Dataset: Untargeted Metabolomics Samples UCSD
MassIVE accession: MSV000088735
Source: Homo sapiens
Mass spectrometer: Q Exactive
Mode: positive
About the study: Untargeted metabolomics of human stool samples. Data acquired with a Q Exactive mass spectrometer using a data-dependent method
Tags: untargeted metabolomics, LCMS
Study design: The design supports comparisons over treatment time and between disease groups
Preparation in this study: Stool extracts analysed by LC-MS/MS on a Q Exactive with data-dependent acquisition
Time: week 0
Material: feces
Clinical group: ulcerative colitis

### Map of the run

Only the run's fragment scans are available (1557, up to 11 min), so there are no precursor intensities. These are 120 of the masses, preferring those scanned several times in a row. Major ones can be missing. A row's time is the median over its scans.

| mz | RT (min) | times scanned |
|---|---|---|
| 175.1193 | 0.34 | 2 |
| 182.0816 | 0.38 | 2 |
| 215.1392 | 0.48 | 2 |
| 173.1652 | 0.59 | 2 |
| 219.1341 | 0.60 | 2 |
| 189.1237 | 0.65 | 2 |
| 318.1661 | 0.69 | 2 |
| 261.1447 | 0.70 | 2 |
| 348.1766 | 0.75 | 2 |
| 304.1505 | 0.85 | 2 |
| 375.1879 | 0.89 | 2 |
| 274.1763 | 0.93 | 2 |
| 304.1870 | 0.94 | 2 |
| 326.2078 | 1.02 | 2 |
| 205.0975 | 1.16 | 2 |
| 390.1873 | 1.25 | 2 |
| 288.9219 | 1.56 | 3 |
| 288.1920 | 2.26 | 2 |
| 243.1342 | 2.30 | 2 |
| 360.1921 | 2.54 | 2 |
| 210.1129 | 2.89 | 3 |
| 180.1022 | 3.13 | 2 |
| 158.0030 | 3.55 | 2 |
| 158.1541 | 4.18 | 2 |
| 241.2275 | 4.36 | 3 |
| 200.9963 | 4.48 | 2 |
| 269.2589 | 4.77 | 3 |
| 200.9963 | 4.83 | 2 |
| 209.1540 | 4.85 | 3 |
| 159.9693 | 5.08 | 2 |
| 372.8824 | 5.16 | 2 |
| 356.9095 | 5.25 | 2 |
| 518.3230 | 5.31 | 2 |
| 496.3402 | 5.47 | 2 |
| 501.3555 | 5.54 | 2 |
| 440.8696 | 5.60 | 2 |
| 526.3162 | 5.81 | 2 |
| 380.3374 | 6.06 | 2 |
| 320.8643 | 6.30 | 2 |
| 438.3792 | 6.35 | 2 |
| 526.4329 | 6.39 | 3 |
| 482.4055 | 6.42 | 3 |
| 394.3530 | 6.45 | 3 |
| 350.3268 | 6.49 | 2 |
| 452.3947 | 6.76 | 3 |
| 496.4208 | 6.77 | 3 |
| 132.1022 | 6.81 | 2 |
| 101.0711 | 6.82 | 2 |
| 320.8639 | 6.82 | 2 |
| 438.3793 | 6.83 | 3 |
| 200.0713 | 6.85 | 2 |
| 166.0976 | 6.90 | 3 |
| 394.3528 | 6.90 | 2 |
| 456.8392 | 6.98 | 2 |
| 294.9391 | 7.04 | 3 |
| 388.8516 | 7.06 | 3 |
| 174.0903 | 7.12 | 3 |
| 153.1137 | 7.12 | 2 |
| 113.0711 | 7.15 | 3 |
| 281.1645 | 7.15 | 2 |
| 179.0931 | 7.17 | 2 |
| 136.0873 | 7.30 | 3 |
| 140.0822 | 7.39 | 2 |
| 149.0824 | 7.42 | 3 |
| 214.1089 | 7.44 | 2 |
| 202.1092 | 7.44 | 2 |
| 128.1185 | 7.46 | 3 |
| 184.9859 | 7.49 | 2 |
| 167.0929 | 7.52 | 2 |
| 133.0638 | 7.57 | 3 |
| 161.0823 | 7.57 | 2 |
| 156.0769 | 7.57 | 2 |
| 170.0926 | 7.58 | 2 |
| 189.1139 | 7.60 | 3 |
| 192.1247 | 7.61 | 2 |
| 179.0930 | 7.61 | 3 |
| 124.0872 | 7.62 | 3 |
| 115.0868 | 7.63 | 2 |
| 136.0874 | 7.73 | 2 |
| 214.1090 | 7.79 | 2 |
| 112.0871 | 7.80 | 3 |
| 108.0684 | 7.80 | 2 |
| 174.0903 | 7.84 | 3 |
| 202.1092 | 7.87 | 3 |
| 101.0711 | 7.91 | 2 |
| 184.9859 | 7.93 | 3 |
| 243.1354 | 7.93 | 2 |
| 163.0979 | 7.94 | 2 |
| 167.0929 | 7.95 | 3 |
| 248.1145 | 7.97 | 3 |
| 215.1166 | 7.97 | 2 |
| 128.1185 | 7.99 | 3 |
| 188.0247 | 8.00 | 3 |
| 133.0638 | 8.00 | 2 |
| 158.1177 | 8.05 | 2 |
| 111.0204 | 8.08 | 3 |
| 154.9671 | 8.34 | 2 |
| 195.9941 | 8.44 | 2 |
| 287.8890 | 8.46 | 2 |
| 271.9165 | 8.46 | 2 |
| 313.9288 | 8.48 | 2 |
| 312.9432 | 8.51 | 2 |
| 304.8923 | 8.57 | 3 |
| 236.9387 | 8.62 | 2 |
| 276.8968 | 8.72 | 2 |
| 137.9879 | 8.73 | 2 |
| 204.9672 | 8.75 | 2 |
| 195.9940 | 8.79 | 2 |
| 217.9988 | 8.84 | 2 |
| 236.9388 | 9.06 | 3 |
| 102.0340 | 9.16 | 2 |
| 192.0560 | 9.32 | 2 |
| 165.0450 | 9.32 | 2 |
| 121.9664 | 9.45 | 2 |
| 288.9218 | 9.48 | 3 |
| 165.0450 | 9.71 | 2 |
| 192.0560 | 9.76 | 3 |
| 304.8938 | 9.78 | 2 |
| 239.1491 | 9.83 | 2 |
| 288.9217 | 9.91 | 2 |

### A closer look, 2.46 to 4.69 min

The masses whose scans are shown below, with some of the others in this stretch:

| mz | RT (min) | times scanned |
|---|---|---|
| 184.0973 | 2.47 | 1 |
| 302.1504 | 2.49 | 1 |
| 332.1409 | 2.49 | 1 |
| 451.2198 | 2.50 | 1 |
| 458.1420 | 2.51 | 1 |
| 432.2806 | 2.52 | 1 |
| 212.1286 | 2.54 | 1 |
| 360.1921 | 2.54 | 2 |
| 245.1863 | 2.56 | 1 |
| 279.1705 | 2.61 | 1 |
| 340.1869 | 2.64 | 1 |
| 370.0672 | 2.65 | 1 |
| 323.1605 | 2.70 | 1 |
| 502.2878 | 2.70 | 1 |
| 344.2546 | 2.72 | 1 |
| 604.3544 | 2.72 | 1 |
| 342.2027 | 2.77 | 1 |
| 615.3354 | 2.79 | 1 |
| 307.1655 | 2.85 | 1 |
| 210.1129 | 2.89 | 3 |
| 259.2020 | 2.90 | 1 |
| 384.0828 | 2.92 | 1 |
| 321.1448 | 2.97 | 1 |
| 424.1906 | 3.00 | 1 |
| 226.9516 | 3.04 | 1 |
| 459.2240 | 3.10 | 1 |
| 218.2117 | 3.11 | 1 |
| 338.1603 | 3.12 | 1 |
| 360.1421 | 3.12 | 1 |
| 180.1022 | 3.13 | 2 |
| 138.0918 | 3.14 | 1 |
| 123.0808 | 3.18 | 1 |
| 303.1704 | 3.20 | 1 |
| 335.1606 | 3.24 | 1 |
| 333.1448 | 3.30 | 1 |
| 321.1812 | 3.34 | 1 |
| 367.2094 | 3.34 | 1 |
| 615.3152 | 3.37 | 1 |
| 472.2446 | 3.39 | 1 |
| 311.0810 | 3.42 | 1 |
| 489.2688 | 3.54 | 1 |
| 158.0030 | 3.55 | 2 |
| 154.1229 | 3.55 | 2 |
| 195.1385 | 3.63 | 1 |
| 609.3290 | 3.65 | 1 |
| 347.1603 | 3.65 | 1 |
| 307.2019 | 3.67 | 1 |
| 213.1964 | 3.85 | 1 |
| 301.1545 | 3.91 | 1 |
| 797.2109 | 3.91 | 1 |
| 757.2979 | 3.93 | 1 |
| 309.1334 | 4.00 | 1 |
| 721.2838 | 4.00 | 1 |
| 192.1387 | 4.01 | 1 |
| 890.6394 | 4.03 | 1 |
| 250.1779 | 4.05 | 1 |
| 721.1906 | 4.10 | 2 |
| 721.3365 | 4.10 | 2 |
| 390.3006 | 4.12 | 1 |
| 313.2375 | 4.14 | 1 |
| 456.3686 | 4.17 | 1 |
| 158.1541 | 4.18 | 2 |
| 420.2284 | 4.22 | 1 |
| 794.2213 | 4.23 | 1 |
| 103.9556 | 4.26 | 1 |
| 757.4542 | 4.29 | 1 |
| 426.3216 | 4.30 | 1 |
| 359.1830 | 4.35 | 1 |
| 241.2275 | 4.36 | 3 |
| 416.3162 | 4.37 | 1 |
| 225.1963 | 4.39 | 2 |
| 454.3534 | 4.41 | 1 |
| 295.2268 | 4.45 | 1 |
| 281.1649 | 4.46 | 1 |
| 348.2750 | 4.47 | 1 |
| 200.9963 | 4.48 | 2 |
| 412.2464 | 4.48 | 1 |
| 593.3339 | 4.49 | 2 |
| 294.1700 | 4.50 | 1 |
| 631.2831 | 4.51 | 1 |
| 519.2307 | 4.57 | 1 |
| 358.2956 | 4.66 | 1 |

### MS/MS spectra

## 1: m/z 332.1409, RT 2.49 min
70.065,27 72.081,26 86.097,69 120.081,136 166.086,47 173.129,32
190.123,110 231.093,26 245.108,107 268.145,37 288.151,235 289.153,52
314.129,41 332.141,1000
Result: Likely formula C17H18FN3O3 ([M+H]+, ion C17H19FN3O3+). Estimated probability 1.00. Likely class: Quinolines and derivatives.

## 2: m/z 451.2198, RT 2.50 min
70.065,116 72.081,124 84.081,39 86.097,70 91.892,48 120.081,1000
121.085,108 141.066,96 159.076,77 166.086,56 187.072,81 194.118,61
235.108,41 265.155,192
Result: Likely formula C21H30N4O7 ([M+H]+, ion C21H31N4O7+). Estimated probability 0.96. Likely class: Polypeptides.
Structure candidates for C21H30N4O7 [M+H]+, most likely first: CC(N)C(=O)NC(CC(=O)O)C(=O)NC(Cc1ccccc1)C(=O)NC(C(=O)O)C(C)C (in silico): 18% | none of these: 82%

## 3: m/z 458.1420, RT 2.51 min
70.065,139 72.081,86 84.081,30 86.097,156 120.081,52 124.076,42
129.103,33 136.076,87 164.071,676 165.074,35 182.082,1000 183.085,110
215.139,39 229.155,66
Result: Small ions: 136.076 C8H10NO+, 120.081 C8H10N+, 86.097 C5H12N+, 72.081 C4H10N+, 70.065 C4H8N+. Possible markers: 86.097 (leucine or isoleucine immonium). Candidate ion formulas, none certain: C19H28N3O6S2+ 0.22.

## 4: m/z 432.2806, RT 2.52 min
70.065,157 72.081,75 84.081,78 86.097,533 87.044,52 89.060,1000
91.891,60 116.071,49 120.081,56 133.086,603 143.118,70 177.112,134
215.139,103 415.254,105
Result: Assigned product ions: 133.086 C6H13O3+, 89.060 C4H9O2+. The ion is C18H42NO10+. Estimated probability 1.00. Likely class: Organooxygen compounds.

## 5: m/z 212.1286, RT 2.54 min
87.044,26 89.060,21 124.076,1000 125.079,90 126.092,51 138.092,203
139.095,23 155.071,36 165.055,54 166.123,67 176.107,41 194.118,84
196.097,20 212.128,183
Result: Assigned ions: 194.118 C11H16NO2+, 166.123 C10H16NO+, 138.092 C8H12NO+, 124.076 C7H10NO+. The ion is C11H18NO3+. Estimated probability 0.99.

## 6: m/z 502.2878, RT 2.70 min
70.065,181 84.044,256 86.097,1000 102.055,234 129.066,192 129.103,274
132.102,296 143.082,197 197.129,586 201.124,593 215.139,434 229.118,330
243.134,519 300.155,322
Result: Assigned product ions: 201.124 C9H17N2O3+, 86.097 C5H12N+. Best ion formula, uncertain: C22H40N5O8+. Estimated probability 0.80.

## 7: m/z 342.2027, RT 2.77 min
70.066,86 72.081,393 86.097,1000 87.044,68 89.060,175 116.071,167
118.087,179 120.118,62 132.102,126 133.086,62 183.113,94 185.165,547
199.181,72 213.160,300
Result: Losses from the precursor: C5H7NO3 to 213.160. Likely formula C16H27N3O5 ([M+H]+, ion C16H28N3O5+). This scan alone may not settle the call. Estimated probability 0.77.
Structure candidates for C16H27N3O5 [M+H]+, most likely first: CC(C)CC(NC(=O)C(NC(=O)C1CCC(=O)N1)C(C)C)C(=O)O (in silico): 8% | CCC(C)C(NC(=O)C(NC(=O)C1CCC(=O)N1)C(C)C)C(=O)O (in silico): 4% | none of these: 88%

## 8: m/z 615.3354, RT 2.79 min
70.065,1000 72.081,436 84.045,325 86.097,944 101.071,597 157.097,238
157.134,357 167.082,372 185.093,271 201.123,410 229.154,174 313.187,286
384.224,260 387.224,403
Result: Fragment formulas: 101.071 C4H9N2O+, 86.097 C5H12N+, 70.065 C4H8N+. Likely formula C27H46N6O10 ([M+H]+, ion C27H47N6O10+). Estimated probability 0.90. Likely class: Polypeptides.

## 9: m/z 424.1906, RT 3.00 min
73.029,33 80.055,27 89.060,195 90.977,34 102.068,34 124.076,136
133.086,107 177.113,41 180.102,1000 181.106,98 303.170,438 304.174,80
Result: Small ions: 133.086 C6H13O3+, 124.076 C7H10NO+, 89.060 C4H9O2+. Possible markers: 89.060 (polyethylene glycol unit). Candidate ion formulas, none certain: C20H30N3O5S+ 0.60. Top candidate: [M+H]+ of C20H29N3O5S.

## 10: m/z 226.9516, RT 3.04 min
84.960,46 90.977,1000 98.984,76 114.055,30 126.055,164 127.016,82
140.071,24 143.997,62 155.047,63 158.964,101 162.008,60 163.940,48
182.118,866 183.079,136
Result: Reads as salt cluster ion. This scan alone may not settle the call. Estimated probability 0.78.

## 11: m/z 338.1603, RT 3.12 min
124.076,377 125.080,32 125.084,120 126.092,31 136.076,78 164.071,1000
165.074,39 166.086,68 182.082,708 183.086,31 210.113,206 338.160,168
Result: Assigned ions: 210.113 C11H16NO3+, 182.082 C9H12NO3+, 166.086 C9H12NO2+, 164.071 C9H10NO2+, 136.076 C8H10NO+, 124.076 C7H10NO+. Best ion formula, uncertain: C17H24NO6+. Estimated probability 0.82.

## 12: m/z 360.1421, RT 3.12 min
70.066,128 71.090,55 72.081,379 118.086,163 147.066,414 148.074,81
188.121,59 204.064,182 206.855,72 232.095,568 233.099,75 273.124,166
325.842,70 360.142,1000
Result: Fragment formulas: 232.095 C11H15NNaO3+, 147.066 C6H11O4+, 72.081 C4H10N+. Best ion formula, uncertain: C17H23NNaO6+. Estimated probability 0.75.

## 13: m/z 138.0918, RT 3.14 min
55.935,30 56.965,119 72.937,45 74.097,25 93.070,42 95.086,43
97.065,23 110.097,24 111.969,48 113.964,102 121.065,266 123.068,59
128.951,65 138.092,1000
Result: Losses from the precursor: NH3 to 121.065, HNCO to 95.086, CH3NO to 93.070. Best ion formula, uncertain: C8H12NO+.

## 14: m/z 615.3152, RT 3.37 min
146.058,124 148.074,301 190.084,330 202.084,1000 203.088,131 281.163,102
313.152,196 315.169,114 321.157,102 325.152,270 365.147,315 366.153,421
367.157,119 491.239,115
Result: Tentatively Urobilinogen, CCC1=C(C)C(Cc2[nH]c(Cc3[nH]c(CC4NC(=O)C(C)=C4CC)c(C)c3CCC(=O)O)c(CCC(=O)O)c2C)NC1=O (C33H44N4O6, [M+Na]+). Estimated probability 0.63. Likely class: Tetrapyrroles and derivatives.
Structure candidates for C33H44N4O6 [M+Na]+, most likely first: Urobilinogen, CCC1=C(C)C(Cc2[nH]c(Cc3[nH]c(CC4NC(=O)C(C)=C4CC)c(C)c3CCC(=O)O)c(CCC(=O)O)c2C)NC1=O: 63% | CCC1=C(C)C(Cc2[nH]c(Cc3[nH]c(CC4NC(=O)C(CC)=C4C)c(C)c3CCC(=O)O)c(CCC(=O)O)c2C)NC1=O: 4% | none of these: 33%

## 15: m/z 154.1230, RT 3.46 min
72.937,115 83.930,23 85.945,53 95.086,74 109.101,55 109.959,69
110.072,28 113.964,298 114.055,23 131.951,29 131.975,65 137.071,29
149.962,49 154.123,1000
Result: Losses from the precursor: CH3NO to 109.101. Best ion formula, uncertain: C9H16NO+. This scan alone may not settle the call.

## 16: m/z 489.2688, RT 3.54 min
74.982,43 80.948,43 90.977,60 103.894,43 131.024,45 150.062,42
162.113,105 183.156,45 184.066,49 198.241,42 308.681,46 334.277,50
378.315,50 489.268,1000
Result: The ion is C23H38N4NaO6+. Another ion of the same compound would help confirm this.

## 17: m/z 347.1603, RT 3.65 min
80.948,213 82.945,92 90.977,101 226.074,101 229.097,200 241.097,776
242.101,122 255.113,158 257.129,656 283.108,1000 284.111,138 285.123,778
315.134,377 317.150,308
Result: Losses from the precursor: CH2O to 317.150, CH4O to 315.134. Best ion formula, uncertain: C18H23N2O5+. Estimated probability 0.60.

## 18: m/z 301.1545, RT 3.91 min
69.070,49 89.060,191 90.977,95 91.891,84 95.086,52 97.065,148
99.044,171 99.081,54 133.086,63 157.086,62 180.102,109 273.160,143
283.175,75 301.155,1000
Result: Losses from the precursor: CO to 273.160. The ion is C17H21N2O3+. This scan alone may not settle the call. Estimated probability 0.92.

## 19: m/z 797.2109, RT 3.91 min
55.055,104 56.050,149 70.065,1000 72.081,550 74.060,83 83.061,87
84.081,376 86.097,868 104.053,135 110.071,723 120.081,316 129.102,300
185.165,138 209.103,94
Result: Small ions: 110.071 C5H8N3+, 86.097 C5H12N+, 84.081 C5H10N+, 72.081 C4H10N+, 70.065 C4H8N+. Possible markers: 110.071 (histidine immonium), 86.097 (leucine or isoleucine immonium), 84.081 (lysine or pipecolate immonium).

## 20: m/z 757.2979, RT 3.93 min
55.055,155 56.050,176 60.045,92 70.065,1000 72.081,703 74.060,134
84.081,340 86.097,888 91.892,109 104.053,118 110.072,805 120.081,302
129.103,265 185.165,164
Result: Small ions: 110.072 C5H8N3+, 86.097 C5H12N+, 84.081 C5H10N+, 72.081 C4H10N+, 70.065 C4H8N+. Possible markers: 110.072 (histidine immonium), 86.097 (leucine or isoleucine immonium), 84.081 (lysine or pipecolate immonium). Candidate ion formulas, none certain: C29H49N4O19+ 0.19.

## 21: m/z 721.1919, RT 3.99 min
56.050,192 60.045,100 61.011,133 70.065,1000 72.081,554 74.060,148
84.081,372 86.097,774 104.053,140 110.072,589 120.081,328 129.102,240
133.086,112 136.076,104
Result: Small ions: 110.072 C5H8N3+, 86.097 C5H12N+, 84.081 C5H10N+, 72.081 C4H10N+, 70.065 C4H8N+. Possible markers: 110.072 (histidine immonium), 86.097 (leucine or isoleucine immonium), 84.081 (lysine or pipecolate immonium).

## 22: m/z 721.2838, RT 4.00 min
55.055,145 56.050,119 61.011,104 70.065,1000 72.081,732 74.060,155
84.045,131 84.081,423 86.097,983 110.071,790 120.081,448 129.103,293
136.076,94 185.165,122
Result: Small ions: 120.081 C8H10N+, 110.071 C5H8N3+, 86.097 C5H12N+, 72.081 C4H10N+, 70.065 C4H8N+. Possible markers: 120.081 (phenylalanine immonium), 110.071 (histidine immonium), 86.097 (leucine or isoleucine immonium). Candidate ion formulas, none certain: C35H41N6O11+ 0.10.

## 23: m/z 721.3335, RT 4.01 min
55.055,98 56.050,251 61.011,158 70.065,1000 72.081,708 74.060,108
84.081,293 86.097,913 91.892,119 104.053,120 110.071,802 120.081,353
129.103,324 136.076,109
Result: Small ions: 120.081 C8H10N+, 110.071 C5H8N3+, 86.097 C5H12N+, 72.081 C4H10N+, 70.065 C4H8N+. Possible markers: 120.081 (phenylalanine immonium), 110.071 (histidine immonium), 86.097 (leucine or isoleucine immonium).

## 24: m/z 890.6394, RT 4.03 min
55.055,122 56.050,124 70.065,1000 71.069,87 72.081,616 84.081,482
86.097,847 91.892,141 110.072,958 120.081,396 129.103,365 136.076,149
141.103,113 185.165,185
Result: Small ions: 110.072 C5H8N3+, 86.097 C5H12N+, 84.081 C5H10N+, 72.081 C4H10N+, 70.065 C4H8N+. Possible markers: 110.072 (histidine immonium), 86.097 (leucine or isoleucine immonium), 84.081 (lysine or pipecolate immonium).

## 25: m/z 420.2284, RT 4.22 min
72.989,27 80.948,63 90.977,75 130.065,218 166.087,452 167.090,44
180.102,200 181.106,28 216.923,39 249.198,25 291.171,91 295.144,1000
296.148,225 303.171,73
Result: Fragments: 295.144 C18H19N2O2+, 180.102 C10H14NO2+, 166.087 C9H12NO2+, 130.065 C9H8N+. Best ion formula, uncertain: C25H30N3O3+. Estimated probability 0.61.

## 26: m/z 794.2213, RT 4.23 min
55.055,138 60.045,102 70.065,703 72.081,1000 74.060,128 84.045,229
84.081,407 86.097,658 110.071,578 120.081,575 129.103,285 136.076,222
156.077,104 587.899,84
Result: Small ions: 120.081 C8H10N+, 110.071 C5H8N3+, 86.097 C5H12N+, 72.081 C4H10N+, 70.065 C4H8N+. Possible markers: 120.081 (phenylalanine immonium), 110.071 (histidine immonium), 86.097 (leucine or isoleucine immonium).

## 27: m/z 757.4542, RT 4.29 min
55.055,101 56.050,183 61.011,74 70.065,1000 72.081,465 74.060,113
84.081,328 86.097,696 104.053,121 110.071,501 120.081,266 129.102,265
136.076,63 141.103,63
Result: Small ions: 110.071 C5H8N3+, 86.097 C5H12N+, 84.081 C5H10N+, 72.081 C4H10N+, 70.065 C4H8N+. Possible markers: 110.071 (histidine immonium), 86.097 (leucine or isoleucine immonium), 84.081 (lysine or pipecolate immonium). Candidate ion formulas, none certain: C36H65N6O9S+ 0.10.

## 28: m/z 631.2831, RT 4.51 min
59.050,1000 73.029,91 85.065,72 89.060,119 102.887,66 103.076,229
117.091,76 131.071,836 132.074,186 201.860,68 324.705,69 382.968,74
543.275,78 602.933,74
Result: Small ions: 131.071 C6H11O3+, 103.076 C5H11O2+, 89.060 C4H9O2+, 73.029 C3H5O2+, 59.050 C3H7O+. Candidate ion formulas, none certain: C27H43N4O13+ 0.15.

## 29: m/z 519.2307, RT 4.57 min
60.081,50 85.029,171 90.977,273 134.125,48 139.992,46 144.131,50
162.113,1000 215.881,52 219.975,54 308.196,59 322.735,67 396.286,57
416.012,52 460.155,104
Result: Small ions: 162.113 C7H16NO3+, 85.029 C4H5O2+, 60.081 C3H10N+. Possible markers: 85.029 (the acylcarnitine marker).

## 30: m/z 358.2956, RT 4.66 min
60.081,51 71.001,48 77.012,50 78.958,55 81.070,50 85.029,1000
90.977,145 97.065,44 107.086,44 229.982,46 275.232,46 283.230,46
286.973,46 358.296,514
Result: Best ion formula, uncertain: C20H40NO4+. Estimated probability 0.59.

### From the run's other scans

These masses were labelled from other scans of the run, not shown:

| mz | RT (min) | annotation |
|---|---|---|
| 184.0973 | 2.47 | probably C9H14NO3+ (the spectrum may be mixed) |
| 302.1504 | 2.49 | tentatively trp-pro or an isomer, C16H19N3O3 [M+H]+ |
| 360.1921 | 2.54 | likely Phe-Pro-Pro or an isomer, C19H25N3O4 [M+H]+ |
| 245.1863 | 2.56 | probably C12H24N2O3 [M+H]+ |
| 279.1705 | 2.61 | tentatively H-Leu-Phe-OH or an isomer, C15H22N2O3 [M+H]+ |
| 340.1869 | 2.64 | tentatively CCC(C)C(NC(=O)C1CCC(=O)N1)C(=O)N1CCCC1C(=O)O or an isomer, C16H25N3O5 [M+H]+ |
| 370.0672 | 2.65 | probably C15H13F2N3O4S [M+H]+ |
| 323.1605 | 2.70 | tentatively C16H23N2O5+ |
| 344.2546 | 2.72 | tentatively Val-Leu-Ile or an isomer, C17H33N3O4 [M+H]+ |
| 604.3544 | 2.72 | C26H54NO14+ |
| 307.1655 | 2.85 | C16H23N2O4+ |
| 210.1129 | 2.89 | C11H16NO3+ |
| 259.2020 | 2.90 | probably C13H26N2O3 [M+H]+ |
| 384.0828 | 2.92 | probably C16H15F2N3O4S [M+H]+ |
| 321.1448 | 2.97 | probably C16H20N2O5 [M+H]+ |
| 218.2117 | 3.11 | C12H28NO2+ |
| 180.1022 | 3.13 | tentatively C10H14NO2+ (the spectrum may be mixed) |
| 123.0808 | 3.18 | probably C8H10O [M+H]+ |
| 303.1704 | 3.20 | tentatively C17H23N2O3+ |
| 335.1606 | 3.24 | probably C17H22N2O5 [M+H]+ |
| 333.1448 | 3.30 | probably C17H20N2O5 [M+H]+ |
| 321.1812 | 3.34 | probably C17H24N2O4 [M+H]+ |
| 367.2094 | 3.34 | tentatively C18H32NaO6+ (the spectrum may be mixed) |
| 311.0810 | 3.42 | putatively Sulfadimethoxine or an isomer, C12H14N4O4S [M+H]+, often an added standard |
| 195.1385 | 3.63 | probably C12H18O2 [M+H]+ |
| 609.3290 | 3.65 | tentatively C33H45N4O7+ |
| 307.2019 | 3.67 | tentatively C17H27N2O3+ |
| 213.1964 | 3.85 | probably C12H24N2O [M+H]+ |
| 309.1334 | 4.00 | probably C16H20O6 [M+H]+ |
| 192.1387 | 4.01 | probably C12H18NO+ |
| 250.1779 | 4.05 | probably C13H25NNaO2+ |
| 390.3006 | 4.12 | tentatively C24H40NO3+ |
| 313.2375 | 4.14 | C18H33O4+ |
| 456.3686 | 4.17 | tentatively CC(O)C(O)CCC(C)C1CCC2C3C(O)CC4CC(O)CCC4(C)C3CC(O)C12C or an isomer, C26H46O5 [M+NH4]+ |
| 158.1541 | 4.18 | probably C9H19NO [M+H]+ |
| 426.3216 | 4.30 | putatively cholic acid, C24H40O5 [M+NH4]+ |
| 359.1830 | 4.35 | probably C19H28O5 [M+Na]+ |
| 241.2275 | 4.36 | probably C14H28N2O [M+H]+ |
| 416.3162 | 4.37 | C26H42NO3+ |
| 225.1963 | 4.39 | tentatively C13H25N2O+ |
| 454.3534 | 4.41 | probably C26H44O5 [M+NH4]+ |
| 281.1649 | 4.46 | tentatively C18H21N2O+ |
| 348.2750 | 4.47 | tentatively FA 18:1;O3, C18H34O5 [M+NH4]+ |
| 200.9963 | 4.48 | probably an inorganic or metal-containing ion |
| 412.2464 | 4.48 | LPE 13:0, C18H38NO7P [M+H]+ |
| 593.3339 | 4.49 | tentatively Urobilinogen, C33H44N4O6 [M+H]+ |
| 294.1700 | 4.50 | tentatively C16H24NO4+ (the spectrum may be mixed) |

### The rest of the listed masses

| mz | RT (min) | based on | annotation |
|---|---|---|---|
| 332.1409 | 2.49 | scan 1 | probably C17H18FN3O3 [M+H]+ |
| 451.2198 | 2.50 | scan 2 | probably C21H30N4O7 [M+H]+ |
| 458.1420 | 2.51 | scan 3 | unknown |
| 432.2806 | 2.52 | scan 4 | C18H42NO10+ |
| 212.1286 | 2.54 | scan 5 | C11H18NO3+ |
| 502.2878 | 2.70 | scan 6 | tentatively C22H40N5O8+ |
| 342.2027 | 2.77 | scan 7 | probably C16H27N3O5 [M+H]+ |
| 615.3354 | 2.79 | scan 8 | probably C27H46N6O10 [M+H]+ |
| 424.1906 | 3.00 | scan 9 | unknown |
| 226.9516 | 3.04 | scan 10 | probably a salt cluster ion |
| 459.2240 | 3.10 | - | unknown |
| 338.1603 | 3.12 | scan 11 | tentatively C17H24NO6+ |
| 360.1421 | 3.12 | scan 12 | tentatively C17H23NNaO6+ |
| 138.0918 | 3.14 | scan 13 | tentatively C8H12NO+ |
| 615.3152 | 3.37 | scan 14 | tentatively Urobilinogen, C33H44N4O6 [M+Na]+ |
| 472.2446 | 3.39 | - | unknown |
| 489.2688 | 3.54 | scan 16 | probably C23H38N4NaO6+ |
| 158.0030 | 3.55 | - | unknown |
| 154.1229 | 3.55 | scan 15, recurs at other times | tentatively C9H16NO+ (perhaps background, or a peak's tail) |
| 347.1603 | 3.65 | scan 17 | tentatively C18H23N2O5+ |
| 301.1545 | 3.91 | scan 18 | probably C17H21N2O3+ |
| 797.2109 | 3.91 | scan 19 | unknown |
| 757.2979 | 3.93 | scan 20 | unknown |
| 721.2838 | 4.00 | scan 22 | unknown |
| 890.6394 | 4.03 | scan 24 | unknown |
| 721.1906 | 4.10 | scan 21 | unknown |
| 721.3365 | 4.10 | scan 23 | unknown |
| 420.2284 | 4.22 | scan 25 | tentatively C25H30N3O3+ |
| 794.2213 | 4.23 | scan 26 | unknown |
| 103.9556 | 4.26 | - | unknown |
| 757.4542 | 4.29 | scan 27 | unknown |
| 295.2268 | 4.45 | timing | probably [M+H-2H2O]+ of the molecule that gives 348.2750 (tentatively FA 18:1;O3) |
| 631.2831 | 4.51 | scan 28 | unknown |
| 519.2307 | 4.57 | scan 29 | unknown |
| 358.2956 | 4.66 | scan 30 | tentatively C20H40NO4+ |

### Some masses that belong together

- At 4.47 min, 2 masses probably come from one molecule, tentatively FA 18:1;O3 (C18H34O5): 348.2750 [M+NH4]+ and 295.2268 [M+H-2H2O]+.